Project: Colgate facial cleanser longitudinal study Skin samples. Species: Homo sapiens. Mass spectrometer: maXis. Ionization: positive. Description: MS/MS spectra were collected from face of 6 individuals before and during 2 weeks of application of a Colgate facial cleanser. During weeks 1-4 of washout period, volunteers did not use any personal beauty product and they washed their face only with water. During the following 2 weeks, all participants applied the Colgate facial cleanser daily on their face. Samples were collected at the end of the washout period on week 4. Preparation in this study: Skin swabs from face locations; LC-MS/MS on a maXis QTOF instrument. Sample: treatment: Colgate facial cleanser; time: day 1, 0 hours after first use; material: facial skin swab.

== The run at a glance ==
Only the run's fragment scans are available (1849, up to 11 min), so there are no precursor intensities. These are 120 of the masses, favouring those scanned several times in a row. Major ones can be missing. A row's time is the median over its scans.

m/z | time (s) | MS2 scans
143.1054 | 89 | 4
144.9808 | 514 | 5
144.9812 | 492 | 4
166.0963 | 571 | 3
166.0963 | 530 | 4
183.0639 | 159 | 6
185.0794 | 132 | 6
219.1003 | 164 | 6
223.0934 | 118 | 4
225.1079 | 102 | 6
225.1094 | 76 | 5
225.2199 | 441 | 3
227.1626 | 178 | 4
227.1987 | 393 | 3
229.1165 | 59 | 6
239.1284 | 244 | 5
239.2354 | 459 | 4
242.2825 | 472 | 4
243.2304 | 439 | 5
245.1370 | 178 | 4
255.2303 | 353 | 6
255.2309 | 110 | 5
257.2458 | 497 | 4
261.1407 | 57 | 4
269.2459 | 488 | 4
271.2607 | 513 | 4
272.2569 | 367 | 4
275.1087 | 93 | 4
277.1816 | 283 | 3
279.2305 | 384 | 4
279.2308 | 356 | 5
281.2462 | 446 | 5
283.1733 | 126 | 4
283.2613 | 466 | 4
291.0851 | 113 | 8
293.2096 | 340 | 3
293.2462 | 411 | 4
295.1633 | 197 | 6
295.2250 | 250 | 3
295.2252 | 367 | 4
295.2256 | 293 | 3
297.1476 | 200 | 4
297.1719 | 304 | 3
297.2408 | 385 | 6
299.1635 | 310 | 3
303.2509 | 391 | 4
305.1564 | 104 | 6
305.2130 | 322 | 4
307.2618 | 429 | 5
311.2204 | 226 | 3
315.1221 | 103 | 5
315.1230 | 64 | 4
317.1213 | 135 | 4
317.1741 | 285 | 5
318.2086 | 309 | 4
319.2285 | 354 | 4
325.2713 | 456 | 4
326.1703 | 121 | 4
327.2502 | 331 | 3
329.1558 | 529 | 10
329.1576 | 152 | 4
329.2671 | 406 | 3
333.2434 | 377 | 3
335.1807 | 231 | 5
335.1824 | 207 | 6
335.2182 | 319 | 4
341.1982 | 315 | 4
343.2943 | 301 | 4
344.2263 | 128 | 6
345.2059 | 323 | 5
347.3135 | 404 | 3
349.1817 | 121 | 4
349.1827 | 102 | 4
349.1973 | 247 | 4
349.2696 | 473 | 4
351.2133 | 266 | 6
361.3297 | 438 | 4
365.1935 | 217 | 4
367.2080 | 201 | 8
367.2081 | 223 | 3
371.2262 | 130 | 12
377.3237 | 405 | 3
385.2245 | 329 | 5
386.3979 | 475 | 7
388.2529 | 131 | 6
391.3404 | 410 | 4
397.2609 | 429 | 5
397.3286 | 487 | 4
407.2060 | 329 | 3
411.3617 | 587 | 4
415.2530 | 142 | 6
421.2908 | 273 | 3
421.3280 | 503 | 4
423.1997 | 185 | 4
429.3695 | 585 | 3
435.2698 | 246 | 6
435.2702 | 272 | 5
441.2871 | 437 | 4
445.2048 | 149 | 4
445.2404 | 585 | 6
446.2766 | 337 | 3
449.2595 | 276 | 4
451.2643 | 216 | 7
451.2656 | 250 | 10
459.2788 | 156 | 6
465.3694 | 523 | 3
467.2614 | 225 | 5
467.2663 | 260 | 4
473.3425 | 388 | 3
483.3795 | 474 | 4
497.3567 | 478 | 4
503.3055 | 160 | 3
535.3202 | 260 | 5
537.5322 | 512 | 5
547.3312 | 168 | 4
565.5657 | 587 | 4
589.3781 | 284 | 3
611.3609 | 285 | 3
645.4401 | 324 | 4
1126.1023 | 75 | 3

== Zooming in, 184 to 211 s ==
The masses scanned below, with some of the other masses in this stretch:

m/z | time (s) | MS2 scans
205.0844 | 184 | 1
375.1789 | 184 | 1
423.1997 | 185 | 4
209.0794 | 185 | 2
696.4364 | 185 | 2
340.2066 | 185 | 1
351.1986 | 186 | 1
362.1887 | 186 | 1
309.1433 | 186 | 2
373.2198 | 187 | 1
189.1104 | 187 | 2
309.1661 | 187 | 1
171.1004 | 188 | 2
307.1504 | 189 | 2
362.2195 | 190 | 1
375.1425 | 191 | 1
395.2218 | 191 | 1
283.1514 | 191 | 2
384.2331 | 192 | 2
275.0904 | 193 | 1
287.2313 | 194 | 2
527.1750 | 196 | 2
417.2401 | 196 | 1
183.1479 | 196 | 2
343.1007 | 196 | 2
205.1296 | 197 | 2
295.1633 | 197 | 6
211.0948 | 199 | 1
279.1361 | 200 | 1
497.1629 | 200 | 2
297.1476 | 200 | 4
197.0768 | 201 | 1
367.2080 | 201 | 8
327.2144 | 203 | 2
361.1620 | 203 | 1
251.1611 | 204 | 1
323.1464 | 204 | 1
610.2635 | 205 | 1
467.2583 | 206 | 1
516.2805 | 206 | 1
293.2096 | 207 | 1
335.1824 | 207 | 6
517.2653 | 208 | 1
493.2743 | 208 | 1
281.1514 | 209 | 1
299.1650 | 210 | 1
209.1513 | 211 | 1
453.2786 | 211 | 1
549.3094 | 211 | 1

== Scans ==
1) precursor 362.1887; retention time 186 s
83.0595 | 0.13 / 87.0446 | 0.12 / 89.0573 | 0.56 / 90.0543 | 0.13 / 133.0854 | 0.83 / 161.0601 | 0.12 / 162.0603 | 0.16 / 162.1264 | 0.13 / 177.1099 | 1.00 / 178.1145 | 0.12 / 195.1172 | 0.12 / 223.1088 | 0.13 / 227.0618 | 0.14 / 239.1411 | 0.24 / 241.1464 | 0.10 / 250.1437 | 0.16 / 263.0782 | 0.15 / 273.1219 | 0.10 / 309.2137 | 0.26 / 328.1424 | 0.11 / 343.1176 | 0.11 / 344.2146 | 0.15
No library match. No confident formula. Fragments with one fitting formula: 90.0543 C3H8NO2+, 87.0446 C4H7O2+.

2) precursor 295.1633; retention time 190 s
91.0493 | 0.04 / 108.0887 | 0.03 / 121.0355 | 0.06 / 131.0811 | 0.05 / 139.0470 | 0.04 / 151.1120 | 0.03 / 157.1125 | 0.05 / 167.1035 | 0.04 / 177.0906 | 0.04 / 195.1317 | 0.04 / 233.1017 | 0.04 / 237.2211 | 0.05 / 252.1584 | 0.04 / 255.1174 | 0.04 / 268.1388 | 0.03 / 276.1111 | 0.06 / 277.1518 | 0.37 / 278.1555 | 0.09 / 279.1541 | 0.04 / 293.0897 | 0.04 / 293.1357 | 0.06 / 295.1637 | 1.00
Ion formula probably C15H23N2O4+. This scan alone may not settle the call.

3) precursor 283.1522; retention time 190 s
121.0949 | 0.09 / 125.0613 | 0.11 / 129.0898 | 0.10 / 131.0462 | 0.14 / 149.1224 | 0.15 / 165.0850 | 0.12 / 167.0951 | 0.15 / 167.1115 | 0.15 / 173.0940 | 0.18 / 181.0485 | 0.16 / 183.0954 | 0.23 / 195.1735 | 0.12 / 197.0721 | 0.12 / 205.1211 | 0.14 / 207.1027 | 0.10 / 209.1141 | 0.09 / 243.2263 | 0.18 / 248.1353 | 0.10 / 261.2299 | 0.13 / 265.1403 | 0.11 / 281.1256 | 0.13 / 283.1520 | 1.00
Ion formula probably C15H23O5+. This scan alone may not settle the call.

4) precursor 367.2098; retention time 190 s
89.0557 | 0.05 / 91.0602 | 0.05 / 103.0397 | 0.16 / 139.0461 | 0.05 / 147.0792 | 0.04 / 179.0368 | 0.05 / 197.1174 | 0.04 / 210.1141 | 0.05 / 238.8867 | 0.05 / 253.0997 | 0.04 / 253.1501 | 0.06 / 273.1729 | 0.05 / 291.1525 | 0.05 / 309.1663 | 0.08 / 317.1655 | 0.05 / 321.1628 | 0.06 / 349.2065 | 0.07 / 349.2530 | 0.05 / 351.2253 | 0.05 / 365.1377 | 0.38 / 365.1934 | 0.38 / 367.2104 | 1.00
Ion formula probably C18H32NaO6+. This scan alone may not settle the call.

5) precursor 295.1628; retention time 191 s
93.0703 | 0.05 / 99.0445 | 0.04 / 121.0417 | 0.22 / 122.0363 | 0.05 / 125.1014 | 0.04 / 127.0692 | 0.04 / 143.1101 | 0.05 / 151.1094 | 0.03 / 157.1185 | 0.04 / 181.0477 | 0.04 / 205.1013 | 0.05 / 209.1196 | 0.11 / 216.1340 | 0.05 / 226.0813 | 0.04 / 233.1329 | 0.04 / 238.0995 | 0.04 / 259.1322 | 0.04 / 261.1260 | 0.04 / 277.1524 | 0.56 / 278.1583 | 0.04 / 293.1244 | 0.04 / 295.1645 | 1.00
Ion formula probably C15H23N2O4+. This scan alone may not settle the call.

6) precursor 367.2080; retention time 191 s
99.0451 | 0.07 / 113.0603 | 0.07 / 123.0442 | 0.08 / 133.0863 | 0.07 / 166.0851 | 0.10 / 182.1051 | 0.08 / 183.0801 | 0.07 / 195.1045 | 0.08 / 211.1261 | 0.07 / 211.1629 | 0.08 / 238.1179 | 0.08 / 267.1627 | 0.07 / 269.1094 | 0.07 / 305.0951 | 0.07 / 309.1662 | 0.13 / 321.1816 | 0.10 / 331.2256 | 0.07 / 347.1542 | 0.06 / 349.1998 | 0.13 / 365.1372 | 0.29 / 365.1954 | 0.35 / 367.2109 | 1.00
Ion formula probably C18H32NaO6+. This scan alone may not settle the call.

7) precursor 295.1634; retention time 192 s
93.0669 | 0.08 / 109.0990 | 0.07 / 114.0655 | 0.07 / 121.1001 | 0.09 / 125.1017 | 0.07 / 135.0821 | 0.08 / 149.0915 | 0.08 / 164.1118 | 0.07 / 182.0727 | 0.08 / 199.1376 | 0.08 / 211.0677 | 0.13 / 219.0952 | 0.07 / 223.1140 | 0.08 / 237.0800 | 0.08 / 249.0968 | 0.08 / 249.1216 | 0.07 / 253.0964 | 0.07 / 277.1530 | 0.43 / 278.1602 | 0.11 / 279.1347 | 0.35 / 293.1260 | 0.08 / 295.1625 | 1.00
Ion formula probably C15H23N2O4+. This scan alone may not settle the call.

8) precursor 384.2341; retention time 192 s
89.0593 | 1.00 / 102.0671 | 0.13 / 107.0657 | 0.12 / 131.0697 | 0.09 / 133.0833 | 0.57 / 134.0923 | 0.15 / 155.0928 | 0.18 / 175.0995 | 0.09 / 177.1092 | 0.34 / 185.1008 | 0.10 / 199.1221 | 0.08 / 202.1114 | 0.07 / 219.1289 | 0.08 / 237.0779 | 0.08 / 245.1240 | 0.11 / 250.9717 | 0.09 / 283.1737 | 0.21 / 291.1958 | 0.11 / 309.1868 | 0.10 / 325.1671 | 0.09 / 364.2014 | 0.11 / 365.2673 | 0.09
Ion formula probably C18H35NNaO6+. Another ion of the same compound would help confirm this.

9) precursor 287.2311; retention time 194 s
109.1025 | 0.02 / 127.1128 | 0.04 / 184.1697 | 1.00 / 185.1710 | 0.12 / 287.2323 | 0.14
Ion C15H31N2O3+, likely [M+H]+ of C15H30N2O3; structure open. This scan alone may not settle the call.
Ranked candidates for C15H30N2O3 [M+H]+:
carboxymethyl-dimethyl-[3-(octanoylamino)propyl]azanium, CCCCCCCC(=O)NCCC[N+](C)(C)CC(=O)[O-], p=0.32
something else, p=0.68

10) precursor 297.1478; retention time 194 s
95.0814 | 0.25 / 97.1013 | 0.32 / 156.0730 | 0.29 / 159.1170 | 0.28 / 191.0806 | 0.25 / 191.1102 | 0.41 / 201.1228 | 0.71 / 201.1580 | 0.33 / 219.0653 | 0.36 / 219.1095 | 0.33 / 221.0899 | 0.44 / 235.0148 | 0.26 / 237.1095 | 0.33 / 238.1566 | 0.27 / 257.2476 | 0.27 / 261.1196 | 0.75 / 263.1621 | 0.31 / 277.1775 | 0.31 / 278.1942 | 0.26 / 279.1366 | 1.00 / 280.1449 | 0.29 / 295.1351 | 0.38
Ion formula probably C19H21O3+. Much of the strong signal is not assigned to this ion.

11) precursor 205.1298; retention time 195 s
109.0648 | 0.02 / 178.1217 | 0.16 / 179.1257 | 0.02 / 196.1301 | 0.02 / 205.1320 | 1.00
Ion formula probably C10H18N2NaO+. This scan alone may not settle the call.

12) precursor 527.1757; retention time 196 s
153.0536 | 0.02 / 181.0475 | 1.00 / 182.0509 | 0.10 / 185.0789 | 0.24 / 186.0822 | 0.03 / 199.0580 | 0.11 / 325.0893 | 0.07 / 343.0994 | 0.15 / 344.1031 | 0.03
Ion formula C24H31O13+; adduct and structure open. This scan alone may not settle the call. Much of the strong signal is not assigned to this ion.

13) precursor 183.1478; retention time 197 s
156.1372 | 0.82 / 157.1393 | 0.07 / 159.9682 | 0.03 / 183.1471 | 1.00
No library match. Formula candidates: C10H19N2O+, score 0.22. Precursor loses HCN to 156.1372.

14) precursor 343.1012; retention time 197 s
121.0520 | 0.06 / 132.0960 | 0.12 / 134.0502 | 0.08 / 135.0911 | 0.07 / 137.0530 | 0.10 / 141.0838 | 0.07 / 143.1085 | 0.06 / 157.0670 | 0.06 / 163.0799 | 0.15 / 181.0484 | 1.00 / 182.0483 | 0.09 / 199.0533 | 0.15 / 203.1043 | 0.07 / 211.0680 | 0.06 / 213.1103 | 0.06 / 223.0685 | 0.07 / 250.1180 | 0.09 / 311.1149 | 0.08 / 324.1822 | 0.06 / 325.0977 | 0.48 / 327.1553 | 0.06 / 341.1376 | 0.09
Ion formula probably C15H19O9+. This scan alone may not settle the call.

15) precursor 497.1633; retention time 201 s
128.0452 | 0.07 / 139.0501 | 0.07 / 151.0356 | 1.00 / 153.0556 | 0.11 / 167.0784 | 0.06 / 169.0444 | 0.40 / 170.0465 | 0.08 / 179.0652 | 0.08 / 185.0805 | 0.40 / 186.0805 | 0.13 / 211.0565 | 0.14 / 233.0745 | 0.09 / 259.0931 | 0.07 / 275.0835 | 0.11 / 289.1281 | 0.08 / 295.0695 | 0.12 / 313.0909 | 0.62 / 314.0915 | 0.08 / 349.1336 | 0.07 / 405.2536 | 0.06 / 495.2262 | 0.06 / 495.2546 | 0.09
Ion formula C23H29O12+; adduct and structure open. This scan alone may not settle the call. Much of the strong signal is not assigned to this ion.

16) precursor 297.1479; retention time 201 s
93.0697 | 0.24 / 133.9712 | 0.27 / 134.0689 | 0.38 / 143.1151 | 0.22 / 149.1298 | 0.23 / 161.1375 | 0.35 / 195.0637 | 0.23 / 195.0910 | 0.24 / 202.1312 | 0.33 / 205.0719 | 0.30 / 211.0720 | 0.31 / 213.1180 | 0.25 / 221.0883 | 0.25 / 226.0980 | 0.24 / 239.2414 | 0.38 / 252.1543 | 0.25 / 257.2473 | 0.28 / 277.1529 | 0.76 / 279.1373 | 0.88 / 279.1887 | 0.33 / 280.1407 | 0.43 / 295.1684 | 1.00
Ion formula C19H21O3+; adduct and structure open. This scan alone may not settle the call. Much of the strong signal is not assigned to this ion.

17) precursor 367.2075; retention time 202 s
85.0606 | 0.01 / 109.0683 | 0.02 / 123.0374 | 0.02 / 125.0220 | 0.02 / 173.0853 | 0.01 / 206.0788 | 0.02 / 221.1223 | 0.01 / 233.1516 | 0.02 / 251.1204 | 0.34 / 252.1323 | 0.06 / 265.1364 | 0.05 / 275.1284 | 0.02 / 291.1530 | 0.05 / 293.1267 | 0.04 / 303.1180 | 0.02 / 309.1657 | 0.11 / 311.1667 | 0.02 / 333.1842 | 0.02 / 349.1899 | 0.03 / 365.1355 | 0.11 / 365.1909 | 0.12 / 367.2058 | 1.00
Ion formula probably C18H32NaO6+. This scan alone may not settle the call.

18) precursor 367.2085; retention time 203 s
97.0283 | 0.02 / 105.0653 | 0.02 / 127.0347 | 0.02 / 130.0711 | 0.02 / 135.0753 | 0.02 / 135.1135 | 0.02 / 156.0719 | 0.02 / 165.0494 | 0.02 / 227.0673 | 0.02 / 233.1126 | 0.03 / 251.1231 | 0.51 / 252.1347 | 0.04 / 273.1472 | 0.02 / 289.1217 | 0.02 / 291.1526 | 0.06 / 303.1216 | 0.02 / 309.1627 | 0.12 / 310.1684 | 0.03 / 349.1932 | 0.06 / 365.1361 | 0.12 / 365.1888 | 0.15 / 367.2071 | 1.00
Ion formula probably C18H32NaO6+. This scan alone may not settle the call.

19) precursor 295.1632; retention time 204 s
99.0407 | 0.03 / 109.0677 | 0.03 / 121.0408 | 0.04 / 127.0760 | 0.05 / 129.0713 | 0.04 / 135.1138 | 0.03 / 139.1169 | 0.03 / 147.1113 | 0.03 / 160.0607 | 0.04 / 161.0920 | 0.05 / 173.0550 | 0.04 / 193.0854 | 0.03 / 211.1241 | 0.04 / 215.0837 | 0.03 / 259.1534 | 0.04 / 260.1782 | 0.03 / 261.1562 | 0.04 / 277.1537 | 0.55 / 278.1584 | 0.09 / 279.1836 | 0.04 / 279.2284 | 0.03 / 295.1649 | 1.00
Ion C15H23N2O4+, likely [M+H]+ of C15H22N2O4; structure open. This scan alone may not settle the call.

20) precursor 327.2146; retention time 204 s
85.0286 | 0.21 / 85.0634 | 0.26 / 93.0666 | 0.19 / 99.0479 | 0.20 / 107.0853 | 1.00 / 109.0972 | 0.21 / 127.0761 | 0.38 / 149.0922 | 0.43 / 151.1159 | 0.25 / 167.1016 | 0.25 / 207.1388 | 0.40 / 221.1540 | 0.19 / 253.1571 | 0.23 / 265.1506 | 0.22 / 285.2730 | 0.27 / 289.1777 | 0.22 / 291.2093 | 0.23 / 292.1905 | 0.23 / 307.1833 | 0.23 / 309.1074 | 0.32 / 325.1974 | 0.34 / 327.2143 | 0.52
Ion formula probably C18H31O5+. This scan alone may not settle the call. Much of the strong signal is not assigned to this ion.

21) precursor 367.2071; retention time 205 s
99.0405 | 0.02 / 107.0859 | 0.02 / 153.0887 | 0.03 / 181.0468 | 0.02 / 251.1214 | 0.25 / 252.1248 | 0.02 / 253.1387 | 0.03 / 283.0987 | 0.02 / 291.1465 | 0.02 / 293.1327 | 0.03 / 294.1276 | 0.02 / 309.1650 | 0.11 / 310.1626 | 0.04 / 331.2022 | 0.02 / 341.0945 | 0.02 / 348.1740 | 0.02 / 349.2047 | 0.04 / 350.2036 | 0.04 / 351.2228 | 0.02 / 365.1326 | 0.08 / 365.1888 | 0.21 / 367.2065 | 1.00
Ion formula probably C18H32NaO6+. This scan alone may not settle the call.

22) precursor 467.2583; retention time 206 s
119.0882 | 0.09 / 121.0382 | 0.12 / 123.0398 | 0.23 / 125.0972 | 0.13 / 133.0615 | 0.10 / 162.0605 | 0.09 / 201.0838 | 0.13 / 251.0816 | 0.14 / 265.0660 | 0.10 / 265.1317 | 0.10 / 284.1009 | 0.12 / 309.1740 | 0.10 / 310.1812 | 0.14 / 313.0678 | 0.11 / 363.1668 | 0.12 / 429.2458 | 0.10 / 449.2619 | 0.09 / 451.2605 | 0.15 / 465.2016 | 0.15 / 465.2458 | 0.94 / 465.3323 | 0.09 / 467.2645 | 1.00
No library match. No confident formula.

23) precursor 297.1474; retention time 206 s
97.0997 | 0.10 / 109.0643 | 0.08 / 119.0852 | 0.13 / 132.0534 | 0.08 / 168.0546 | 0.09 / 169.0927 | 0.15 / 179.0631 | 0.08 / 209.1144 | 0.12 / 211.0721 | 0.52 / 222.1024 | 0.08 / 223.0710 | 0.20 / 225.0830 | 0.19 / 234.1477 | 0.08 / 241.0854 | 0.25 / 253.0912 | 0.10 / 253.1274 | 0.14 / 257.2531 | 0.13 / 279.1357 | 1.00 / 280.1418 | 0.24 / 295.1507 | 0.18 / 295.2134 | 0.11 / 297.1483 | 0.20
Ion C19H21O3+, likely [M+H]+ of C19H20O3; structure open. Much of the strong signal is not assigned to this ion.

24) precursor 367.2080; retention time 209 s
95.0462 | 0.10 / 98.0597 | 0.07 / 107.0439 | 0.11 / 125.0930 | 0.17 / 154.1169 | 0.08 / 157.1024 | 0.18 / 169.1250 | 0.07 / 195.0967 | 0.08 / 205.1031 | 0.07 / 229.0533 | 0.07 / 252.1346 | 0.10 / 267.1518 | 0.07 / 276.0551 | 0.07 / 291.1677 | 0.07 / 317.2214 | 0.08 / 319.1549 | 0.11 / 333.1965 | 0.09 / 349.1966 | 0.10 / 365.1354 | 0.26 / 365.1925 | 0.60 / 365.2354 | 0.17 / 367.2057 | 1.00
Ion formula probably C18H32NaO6+. This scan alone may not settle the call.

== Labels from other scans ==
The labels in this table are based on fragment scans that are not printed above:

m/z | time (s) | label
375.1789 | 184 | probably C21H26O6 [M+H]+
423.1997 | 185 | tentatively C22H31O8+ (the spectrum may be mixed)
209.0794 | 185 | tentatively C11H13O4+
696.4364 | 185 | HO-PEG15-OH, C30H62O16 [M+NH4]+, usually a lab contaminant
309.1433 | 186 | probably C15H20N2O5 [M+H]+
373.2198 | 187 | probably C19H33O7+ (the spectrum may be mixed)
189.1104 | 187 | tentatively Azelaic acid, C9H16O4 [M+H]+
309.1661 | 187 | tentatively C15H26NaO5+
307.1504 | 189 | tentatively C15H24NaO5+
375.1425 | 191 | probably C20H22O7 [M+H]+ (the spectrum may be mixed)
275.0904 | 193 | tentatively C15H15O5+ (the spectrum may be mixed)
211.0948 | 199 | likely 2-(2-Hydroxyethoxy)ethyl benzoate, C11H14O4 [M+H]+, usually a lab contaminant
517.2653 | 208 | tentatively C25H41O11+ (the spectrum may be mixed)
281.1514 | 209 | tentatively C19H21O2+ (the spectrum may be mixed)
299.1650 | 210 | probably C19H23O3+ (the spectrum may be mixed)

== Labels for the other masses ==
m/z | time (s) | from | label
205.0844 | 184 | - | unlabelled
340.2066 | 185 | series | likely a PEG-type polymer or detergent, in a series 44.026 Da apart in neutral mass
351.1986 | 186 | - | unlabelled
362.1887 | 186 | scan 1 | unlabelled
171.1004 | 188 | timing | probably [M+H-H2O]+ of the molecule that gives 189.1104 (tentatively Azelaic acid)
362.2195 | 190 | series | likely a PEG-type polymer or detergent, in a series 44.026 Da apart in neutral mass
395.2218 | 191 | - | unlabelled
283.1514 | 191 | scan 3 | tentatively C15H23O5+
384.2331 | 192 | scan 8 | tentatively C18H35NNaO6+, in a PEG-type series, so probably a contaminant
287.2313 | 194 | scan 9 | probably C15H30N2O3 [M+H]+
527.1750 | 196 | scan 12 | probably C24H31O13+ (the spectrum may be mixed)
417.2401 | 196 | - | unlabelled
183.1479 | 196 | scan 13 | unlabelled
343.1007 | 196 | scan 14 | tentatively C15H19O9+
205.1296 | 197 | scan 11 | tentatively C10H18N2NaO+
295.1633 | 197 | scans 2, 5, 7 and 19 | probably C15H22N2O4 [M+H]+
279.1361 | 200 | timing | probably [M+H-H2O]+ of the molecule that gives 297.1476 (C19H20O3)
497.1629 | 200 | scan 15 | probably C23H29O12+ (the spectrum may be mixed)
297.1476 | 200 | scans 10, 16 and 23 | probably C19H20O3 [M+H]+ (the spectrum may be mixed)
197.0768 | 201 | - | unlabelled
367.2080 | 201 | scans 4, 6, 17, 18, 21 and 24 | tentatively C18H32NaO6+
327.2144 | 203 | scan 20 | tentatively C18H31O5+ (the spectrum may be mixed)
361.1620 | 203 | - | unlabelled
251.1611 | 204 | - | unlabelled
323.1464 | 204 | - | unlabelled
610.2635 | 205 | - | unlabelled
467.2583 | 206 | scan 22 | unlabelled
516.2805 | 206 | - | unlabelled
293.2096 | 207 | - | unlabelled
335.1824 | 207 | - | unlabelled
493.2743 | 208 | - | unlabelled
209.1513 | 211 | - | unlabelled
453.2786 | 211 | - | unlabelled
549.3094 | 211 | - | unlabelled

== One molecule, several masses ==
- At 187 s, 2 masses probably come from one molecule, tentatively Azelaic acid (C9H16O4): 189.1104 [M+H]+ and 171.1004 [M+H-H2O]+.
- At 200 s, 2 masses probably come from one molecule, C19H20O3: 297.1476 [M+H]+ and 279.1361 [M+H-H2O]+.